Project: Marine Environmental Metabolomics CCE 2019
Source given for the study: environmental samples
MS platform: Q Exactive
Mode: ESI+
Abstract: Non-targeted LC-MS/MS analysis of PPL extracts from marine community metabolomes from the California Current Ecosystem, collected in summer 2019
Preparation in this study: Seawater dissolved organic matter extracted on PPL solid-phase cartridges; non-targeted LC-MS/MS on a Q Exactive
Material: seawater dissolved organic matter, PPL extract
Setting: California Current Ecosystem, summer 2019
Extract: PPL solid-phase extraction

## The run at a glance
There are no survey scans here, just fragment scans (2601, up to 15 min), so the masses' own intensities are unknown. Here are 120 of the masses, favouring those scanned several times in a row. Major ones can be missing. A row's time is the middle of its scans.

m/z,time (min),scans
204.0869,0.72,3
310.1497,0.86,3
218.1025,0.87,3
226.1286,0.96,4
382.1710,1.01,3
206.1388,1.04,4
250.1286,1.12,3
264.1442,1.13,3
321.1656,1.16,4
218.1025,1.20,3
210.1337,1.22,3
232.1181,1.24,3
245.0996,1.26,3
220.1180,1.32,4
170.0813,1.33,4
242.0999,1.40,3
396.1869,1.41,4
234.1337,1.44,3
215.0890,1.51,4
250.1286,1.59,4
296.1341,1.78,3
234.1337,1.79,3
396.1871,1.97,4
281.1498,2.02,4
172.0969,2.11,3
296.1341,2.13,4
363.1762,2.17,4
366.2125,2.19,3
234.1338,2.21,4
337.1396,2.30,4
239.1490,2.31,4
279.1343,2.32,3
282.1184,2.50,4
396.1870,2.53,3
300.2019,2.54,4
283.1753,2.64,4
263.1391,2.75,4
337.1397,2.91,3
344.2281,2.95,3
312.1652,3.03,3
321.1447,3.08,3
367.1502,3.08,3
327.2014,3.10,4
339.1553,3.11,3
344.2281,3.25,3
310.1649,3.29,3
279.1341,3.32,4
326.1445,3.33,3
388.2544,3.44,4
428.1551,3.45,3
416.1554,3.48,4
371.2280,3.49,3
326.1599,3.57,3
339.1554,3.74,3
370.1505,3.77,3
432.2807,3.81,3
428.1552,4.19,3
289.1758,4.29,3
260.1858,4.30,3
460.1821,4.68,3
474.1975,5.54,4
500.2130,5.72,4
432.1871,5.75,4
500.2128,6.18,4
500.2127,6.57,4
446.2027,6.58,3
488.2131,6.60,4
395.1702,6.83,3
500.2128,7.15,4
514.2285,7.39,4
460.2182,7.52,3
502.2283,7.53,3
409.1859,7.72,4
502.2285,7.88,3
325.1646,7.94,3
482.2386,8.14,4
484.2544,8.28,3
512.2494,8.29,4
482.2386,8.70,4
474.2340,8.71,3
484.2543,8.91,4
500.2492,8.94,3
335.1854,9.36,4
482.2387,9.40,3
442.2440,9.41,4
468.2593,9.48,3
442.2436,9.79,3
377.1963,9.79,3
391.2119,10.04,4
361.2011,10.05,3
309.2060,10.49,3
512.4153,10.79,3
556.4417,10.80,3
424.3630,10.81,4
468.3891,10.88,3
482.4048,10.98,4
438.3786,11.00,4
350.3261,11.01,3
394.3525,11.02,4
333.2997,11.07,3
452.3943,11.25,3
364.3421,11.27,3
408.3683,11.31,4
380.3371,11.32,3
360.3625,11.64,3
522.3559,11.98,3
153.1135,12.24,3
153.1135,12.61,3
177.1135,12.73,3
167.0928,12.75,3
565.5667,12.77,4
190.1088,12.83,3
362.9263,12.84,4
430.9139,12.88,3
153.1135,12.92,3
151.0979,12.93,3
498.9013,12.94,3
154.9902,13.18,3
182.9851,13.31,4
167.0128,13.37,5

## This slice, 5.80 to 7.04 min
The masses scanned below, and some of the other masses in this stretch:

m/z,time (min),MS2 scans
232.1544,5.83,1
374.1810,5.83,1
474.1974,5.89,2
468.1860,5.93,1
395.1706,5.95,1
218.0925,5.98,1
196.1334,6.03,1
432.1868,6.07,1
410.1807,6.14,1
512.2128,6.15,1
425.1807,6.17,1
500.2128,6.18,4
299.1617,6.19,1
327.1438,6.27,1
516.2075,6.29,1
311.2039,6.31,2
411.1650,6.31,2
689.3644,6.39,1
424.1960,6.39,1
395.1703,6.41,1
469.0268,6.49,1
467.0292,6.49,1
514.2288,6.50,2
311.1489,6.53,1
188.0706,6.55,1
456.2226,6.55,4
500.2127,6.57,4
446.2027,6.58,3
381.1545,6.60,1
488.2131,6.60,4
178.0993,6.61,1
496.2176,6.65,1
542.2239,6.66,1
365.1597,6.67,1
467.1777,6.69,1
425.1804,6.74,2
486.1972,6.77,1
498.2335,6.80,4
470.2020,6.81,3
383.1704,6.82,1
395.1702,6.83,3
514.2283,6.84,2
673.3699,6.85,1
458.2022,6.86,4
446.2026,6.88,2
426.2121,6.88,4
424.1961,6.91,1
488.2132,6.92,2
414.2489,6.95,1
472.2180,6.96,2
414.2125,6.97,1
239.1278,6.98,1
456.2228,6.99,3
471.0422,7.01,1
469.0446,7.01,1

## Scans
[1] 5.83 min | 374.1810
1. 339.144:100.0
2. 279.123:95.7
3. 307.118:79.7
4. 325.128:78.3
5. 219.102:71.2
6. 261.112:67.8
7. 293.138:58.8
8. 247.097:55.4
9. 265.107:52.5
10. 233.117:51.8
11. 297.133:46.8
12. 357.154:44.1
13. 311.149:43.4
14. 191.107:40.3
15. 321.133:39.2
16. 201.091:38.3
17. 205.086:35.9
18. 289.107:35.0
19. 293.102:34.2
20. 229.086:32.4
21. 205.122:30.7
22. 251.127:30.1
Ion C17H28NO8+, likely [M+NH4]+ of C17H24O8; structure open.
Fragment ions: m/z 191.107 C12H15O2+; m/z 201.091 C13H13O2+; m/z 205.086 C12H13O3+; m/z 205.122 C13H17O2+; m/z 229.086 C14H13O3+; m/z 233.117 C14H17O3+; m/z 247.097 C14H15O4+; m/z 251.127 C14H19O4+; m/z 261.112 C15H17O4+; m/z 265.107 C14H17O5+; m/z 279.123 C15H19O5+; m/z 289.107 C16H17O5+; m/z 293.102 C15H17O6+; m/z 293.138 C16H21O5+; m/z 297.133 C15H21O6+ (loss of C2H7NO2); m/z 307.118 C16H19O6+; m/z 311.149 C16H23O6+ (loss of CH5NO2); m/z 321.133 C17H21O6+ (loss of 2 H2O + NH3); m/z 325.128 C16H21O7+; m/z 339.144 C17H23O7+ (loss of H2O + NH3); m/z 357.154 C17H25O8+ (loss of NH3)

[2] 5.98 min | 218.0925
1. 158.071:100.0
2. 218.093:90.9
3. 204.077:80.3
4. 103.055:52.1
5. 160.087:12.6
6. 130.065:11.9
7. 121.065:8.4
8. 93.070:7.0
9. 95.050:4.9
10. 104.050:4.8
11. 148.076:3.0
Ion C11H12N3O2+, likely [M+H]+ of C11H11N3O2; structure open. Class: Diazanaphthalenes.
Fragment ions: m/z 93.070 C7H9+; m/z 95.050 C6H7O+; m/z 103.055 C8H7+; m/z 104.050 C7H6N+; m/z 121.065 C8H9O+ (loss of C3H3N3O); m/z 130.065 C9H8N+ (loss of C2H4N2O2); m/z 158.071 C9H8N3+ (loss of C2H4O2); m/z 160.087 C9H10N3+ (loss of C2H2O2); m/z 204.077 C10H10N3O2+ (loss of CH2); m/z 218.093 C11H12N3O2+ precursor
Chance of each structure for C11H11N3O2 [M+H]+: COC(=O)c1nnc2cc(C)c(C)cc2n1 (in silico): 14%; something else: 86%

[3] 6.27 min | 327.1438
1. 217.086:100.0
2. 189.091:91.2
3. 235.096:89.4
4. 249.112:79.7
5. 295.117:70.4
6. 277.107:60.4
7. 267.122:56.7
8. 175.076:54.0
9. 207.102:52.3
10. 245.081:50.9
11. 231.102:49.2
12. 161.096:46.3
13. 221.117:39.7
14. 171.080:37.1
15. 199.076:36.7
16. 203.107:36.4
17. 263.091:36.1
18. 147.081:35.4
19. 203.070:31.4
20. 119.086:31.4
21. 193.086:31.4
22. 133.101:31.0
Ion C16H23O7+, likely [M+H]+ of C16H22O7; structure open.
Fragment ions: m/z 119.086 C9H11+; m/z 133.101 C10H13+; m/z 147.081 C10H11O+; m/z 161.096 C11H13O+; m/z 171.080 C12H11O+; m/z 175.076 C11H11O2+; m/z 189.091 C12H13O2+; m/z 193.086 C11H13O3+; m/z 199.076 C13H11O2+; m/z 203.107 C13H15O2+; m/z 207.102 C12H15O3+; m/z 217.086 C13H13O3+; m/z 221.117 C13H17O3+; m/z 231.102 C14H15O3+; m/z 235.096 C13H15O4+ (loss of C3H8O3); m/z 245.081 C14H13O4+; m/z 249.112 C14H17O4+ (loss of C2H6O3); m/z 277.107 C15H17O5+

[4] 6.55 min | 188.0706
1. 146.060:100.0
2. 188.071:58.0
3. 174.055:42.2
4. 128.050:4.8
Ion formula C11H10NO2+; adduct and structure open.
Fragment ions: m/z 128.050 C9H6N+ (loss of C2H4O2); m/z 146.060 C9H8NO+ (loss of C2H2O); m/z 174.055 C10H8NO2+ (loss of CH2); m/z 188.071 C11H10NO2+ precursor

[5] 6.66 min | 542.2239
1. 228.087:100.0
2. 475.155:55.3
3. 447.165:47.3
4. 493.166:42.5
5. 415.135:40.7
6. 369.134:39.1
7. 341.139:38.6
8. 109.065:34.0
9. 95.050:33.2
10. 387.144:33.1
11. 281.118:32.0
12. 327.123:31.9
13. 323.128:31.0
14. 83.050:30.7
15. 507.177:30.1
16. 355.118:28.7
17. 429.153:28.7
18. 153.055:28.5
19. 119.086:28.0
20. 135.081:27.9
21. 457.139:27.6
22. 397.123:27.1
Best ion formula, uncertain: C25H36NO12+. This spectrum alone may not be enough to confirm it.
Fragment ions: m/z 83.050 C5H7O+; m/z 95.050 C6H7O+; m/z 109.065 C7H9O+; m/z 119.086 C9H11+; m/z 135.081 C9H11O+; m/z 153.055 C8H9O3+; m/z 228.087 C10H14NO5+; m/z 281.118 C18H17O3+; m/z 397.123 C14H23NO12+•; m/z 447.165 C23H27O9+

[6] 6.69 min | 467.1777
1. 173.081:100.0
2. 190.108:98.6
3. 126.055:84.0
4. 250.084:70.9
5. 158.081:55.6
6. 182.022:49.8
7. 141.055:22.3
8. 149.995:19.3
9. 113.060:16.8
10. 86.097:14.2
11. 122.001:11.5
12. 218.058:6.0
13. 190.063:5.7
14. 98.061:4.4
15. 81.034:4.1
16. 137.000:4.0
Ranked ion formulas (unconfirmed): C20H27N4O9+ 0.35. By mass alone: 158.081 C7H12NO3+, 141.055 C7H9O3+, 126.055 C6H8NO2+, 113.060 C6H9O2+, 86.097 C5H12N+.

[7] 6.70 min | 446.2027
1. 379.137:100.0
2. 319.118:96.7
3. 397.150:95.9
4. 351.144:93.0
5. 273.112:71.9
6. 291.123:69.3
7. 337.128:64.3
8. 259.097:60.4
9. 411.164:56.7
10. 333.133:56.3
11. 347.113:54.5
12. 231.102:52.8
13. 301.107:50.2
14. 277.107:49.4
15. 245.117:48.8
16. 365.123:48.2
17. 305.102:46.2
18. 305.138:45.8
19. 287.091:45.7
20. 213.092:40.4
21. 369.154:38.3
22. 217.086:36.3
Ion C20H32NO10+, likely [M+NH4]+ of C20H28O10; structure open.
Fragment ions: m/z 213.092 C14H13O2+; m/z 217.086 C13H13O3+; m/z 231.102 C14H15O3+; m/z 245.117 C15H17O3+; m/z 301.107 C17H17O5+; m/z 305.138 C17H21O5+; m/z 319.118 C17H19O6+; m/z 333.133 C18H21O6+; m/z 337.128 C17H21O7+; m/z 347.113 C18H19O7+; m/z 351.144 C18H23O7+; m/z 365.123 C18H21O8+; m/z 369.154 C18H25O8+ (loss of C2H7NO2); m/z 397.150 C19H25O9+

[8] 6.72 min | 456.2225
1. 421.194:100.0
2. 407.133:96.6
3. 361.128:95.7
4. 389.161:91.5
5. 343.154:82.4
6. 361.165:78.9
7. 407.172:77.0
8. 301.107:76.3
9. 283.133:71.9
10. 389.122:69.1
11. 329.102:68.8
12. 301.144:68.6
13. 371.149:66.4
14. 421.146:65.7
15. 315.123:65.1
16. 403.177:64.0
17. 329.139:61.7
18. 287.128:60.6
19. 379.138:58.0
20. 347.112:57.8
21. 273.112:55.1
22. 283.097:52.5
Ion C22H34NO9+, likely [M+NH4]+ of C22H30O9; structure open.
Fragment ions: m/z 329.139 C19H21O5+; m/z 343.154 C20H23O5+; m/z 361.128 C19H21O7+; m/z 361.165 C20H25O6+; m/z 371.149 C21H23O6+; m/z 379.138 C19H23O8+; m/z 389.161 C21H25O7+; m/z 403.177 C22H27O7+ (loss of 2 H2O + NH3); m/z 407.172 C21H27O8+

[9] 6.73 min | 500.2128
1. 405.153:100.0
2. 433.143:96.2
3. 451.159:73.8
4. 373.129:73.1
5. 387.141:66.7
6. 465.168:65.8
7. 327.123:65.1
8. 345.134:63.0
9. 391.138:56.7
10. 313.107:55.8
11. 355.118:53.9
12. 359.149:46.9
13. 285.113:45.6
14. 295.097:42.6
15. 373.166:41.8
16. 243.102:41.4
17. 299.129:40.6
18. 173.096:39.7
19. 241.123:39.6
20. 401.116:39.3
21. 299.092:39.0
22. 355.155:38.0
Ion formula C23H34NO11+; adduct and structure open.

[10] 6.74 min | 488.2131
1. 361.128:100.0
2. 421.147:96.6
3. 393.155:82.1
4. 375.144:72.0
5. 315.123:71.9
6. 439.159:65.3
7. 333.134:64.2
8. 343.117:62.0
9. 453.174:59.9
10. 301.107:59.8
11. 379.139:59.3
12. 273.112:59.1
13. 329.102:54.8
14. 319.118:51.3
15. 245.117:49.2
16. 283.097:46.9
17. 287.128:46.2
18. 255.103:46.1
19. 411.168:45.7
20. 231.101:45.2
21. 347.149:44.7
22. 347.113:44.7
Best ion formula, uncertain: C22H34NO11+.
Fragment ions: m/z 231.101 C14H15O3+; m/z 245.117 C15H17O3+; m/z 255.103 C16H15O3+; m/z 343.117 C19H19O6+; m/z 347.149 C19H23O6+; m/z 361.128 C19H21O7+; m/z 375.144 C20H23O7+; m/z 379.139 C19H23O8+; m/z 393.155 C20H25O8+

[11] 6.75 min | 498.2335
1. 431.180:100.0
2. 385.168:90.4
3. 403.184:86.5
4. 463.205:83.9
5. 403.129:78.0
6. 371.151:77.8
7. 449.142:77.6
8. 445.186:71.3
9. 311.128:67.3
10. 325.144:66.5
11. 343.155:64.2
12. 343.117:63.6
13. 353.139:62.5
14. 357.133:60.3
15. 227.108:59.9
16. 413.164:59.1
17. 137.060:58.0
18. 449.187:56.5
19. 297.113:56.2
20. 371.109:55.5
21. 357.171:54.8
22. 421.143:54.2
Ion formula C24H36NO10+; adduct and structure open. A better scan would help confirm this.

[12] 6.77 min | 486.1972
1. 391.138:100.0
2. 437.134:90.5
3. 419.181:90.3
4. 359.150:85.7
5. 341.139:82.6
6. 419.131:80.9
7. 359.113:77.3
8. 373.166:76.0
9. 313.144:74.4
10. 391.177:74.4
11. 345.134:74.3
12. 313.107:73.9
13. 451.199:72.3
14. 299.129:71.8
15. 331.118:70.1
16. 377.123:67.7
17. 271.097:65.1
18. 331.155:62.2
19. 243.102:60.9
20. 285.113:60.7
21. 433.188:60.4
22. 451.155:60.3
Best ion formula, uncertain: C22H32NO11+.
Fragment ions: m/z 243.102 C15H15O3+; m/z 313.144 C19H21O4+; m/z 331.155 C19H23O5+; m/z 341.139 C20H21O5+; m/z 345.134 C19H21O6+; m/z 359.113 C19H19O7+; m/z 359.150 C20H23O6+; m/z 373.166 C21H25O6+; m/z 377.123 C19H21O8+; m/z 391.138 C20H23O8+; m/z 391.177 C21H27O7+ (loss of CH5NO4); m/z 419.181 C18H29NO10+•

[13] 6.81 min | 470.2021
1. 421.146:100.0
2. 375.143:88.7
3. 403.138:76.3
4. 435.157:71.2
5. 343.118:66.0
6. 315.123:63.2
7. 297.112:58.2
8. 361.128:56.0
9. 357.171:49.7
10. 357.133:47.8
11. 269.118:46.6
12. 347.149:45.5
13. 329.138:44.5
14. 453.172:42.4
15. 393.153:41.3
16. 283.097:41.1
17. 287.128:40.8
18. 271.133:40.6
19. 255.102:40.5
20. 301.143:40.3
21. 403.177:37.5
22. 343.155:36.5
Ion C22H32NO10+, likely [M+NH4]+ of C22H28O10; structure open.
Fragment ions: m/z 255.102 C16H15O3+; m/z 271.133 C17H19O3+; m/z 287.128 C17H19O4+; m/z 301.143 C18H21O4+; m/z 329.138 C19H21O5+; m/z 343.118 C19H19O6+; m/z 343.155 C20H23O5+; m/z 347.149 C19H23O6+; m/z 357.133 C20H21O6+; m/z 357.171 C21H25O5+; m/z 361.128 C19H21O7+; m/z 375.143 C20H23O7+; m/z 403.138 C21H23O8+

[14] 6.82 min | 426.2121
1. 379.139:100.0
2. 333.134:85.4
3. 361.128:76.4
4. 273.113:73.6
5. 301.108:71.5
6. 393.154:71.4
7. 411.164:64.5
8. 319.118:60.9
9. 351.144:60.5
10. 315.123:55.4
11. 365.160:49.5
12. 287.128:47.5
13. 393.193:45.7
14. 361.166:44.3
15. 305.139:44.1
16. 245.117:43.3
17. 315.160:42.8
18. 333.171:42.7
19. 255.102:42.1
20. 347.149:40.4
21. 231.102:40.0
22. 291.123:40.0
Probably not a sample metabolite as such: calcium adduct ion, CaC15H36N3O8+.

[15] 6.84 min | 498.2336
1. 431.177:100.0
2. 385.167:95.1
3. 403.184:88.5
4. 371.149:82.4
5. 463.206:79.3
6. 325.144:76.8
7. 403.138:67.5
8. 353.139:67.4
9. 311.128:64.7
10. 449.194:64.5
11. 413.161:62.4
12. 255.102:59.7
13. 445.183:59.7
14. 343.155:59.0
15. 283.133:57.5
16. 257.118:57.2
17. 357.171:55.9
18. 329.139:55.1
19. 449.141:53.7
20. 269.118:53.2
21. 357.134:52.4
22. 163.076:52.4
Best ion formula, uncertain: C24H36NO10+.

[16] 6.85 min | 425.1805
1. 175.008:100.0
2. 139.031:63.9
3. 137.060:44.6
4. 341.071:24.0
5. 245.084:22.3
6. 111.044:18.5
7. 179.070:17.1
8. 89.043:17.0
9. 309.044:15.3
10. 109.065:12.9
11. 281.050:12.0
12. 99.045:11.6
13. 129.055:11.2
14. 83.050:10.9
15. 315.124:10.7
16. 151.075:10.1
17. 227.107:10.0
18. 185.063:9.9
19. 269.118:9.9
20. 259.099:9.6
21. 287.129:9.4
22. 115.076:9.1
Ion formula C21H29O9+; adduct and structure open. A better scan would help confirm this.

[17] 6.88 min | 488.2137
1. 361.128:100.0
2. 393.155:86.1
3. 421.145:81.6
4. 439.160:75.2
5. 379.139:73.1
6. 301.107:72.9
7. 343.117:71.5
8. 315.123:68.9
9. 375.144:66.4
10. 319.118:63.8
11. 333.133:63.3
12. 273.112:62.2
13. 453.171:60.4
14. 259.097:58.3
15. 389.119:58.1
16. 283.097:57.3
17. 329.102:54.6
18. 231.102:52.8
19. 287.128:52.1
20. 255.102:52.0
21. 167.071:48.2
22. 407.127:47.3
Ion C22H34NO11+, likely [M+NH4]+ of C22H30O11; structure open.
Fragment ions: m/z 167.071 C9H11O3+; m/z 231.102 C14H15O3+; m/z 255.102 C16H15O3+; m/z 259.097 C15H15O4+; m/z 343.117 C19H19O6+; m/z 361.128 C19H21O7+; m/z 375.144 C20H23O7+; m/z 379.139 C19H23O8+; m/z 393.155 C20H25O8+; m/z 439.160 C21H27O10+

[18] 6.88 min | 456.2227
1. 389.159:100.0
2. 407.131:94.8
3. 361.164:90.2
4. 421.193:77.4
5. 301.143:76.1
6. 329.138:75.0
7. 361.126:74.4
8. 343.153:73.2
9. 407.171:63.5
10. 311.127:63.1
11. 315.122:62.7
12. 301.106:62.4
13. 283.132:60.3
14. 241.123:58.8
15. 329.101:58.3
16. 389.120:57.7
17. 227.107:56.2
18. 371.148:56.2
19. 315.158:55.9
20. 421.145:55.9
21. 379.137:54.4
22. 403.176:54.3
Ion C22H34NO9+, likely [M+NH4]+ of C22H30O9; structure open.

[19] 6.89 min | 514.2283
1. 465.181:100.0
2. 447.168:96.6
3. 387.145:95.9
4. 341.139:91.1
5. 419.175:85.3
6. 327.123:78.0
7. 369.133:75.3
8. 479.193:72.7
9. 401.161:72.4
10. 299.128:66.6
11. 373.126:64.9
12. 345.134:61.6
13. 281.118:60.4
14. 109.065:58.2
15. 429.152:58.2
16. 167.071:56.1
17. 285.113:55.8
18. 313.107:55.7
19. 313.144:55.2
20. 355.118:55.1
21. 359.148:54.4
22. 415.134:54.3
Ion C24H36NO11+, likely [M+NH4]+ of C24H32O11; structure open.

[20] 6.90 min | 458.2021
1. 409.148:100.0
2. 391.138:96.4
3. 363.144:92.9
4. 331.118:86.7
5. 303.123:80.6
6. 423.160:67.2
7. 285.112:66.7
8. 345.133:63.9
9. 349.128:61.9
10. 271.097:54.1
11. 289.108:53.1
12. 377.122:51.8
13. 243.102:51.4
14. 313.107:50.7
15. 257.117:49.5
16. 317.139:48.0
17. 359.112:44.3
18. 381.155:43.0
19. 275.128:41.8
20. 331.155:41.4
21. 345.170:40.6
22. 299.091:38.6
Ion C21H32NO10+, likely [M+NH4]+ of C21H28O10; structure open.
Fragment ions: m/z 243.102 C15H15O3+; m/z 275.128 C16H19O4+; m/z 313.107 C18H17O5+; m/z 317.139 C18H21O5+; m/z 331.118 C18H19O6+; m/z 331.155 C19H23O5+; m/z 345.133 C19H21O6+; m/z 345.170 C20H25O5+; m/z 349.128 C18H21O7+; m/z 359.112 C19H19O7+; m/z 363.144 C19H23O7+; m/z 381.155 C19H25O8+ (loss of C2H7NO2); m/z 391.138 C20H23O8+

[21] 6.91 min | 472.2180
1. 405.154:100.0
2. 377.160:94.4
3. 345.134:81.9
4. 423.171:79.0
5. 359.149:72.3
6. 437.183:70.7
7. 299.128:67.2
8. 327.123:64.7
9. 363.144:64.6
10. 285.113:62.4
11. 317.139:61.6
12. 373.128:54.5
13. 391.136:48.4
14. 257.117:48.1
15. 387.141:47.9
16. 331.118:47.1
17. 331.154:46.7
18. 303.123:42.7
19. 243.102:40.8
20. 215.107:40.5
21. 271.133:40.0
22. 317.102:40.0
Ion C22H34NO10+, likely [M+NH4]+ of C22H30O10; structure open.

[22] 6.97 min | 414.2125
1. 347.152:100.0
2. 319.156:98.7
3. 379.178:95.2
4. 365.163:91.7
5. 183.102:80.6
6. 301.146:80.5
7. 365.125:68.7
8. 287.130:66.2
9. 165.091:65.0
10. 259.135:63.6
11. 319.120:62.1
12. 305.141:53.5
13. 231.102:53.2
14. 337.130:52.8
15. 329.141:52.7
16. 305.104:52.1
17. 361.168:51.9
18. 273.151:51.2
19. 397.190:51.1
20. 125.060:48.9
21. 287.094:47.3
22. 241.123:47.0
Ion formula C20H32NO8+; adduct and structure open. A better scan would help confirm this.

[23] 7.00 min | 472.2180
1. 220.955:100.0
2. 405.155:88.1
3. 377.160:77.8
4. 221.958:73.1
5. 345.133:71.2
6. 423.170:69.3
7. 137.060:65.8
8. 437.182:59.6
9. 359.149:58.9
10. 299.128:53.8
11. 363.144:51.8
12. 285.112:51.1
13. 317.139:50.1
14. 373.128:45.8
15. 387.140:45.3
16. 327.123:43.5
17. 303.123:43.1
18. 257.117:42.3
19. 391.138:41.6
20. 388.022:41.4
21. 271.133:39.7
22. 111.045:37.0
Ion C22H34NO10+, likely [M+NH4]+ of C22H30O10; structure open.
Fragment ions: m/z 111.045 C6H7O2+; m/z 137.060 C8H9O2+; m/z 257.117 C16H17O3+; m/z 327.123 C19H19O5+; m/z 345.133 C19H21O6+; m/z 359.149 C20H23O6+; m/z 363.144 C19H23O7+; m/z 373.128 C20H21O7+; m/z 377.160 C20H25O7+; m/z 405.155 C21H25O8+; m/z 437.182 C22H29O9+ (loss of H2O + NH3)

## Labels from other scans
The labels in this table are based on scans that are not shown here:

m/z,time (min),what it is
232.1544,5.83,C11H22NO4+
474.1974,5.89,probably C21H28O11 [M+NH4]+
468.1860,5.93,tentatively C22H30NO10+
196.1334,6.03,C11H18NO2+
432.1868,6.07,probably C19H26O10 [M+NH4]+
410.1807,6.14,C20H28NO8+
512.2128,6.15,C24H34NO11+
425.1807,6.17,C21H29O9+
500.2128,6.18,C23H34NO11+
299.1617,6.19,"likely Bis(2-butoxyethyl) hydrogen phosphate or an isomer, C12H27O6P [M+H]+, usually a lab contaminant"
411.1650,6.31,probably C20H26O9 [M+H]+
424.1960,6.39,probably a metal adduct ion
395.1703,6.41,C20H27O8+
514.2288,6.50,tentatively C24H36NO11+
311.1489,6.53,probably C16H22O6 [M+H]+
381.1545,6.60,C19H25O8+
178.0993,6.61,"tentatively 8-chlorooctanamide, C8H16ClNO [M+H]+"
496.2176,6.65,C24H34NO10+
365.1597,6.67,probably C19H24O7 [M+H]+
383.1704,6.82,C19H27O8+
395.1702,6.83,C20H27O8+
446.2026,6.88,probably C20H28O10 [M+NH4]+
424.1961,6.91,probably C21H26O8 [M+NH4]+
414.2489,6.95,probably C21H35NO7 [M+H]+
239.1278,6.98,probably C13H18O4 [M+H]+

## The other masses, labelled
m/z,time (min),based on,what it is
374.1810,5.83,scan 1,probably C17H24O8 [M+NH4]+
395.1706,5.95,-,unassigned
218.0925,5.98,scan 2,probably C11H11N3O2 [M+H]+
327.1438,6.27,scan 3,probably C16H22O7 [M+H]+
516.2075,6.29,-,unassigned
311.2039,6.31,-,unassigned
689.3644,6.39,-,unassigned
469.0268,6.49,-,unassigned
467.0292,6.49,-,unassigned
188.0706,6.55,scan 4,C11H10NO2+
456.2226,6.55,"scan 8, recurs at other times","probably C22H30O9 [M+NH4]+ (perhaps background, or a peak's tail)"
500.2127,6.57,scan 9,probably C23H34NO11+
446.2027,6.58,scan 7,probably C20H28O10 [M+NH4]+
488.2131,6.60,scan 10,tentatively C22H34NO11+
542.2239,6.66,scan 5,tentatively C25H36NO12+
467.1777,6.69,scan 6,unassigned
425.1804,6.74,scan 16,probably C21H29O9+
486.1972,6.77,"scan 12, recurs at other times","tentatively C22H32NO11+ (perhaps background, or a peak's tail)"
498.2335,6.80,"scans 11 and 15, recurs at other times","probably C24H36NO10+ (perhaps background, or a peak's tail)"
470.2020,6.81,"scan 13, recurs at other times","probably C22H28O10 [M+NH4]+ (perhaps background, or a peak's tail)"
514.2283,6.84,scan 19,probably C24H32O11 [M+NH4]+
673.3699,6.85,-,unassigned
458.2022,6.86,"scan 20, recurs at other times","probably C21H28O10 [M+NH4]+ (perhaps background, or a peak's tail)"
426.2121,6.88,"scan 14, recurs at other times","probably a calcium adduct ion (perhaps background, or a peak's tail)"
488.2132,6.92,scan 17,probably C22H30O11 [M+NH4]+
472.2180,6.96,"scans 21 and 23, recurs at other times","probably C22H30O10 [M+NH4]+ (perhaps background, or a peak's tail)"
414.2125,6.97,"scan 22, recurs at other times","probably C20H32NO8+ (perhaps background, or a peak's tail)"
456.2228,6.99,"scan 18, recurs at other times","probably C22H30O9 [M+NH4]+ (perhaps background, or a peak's tail)"
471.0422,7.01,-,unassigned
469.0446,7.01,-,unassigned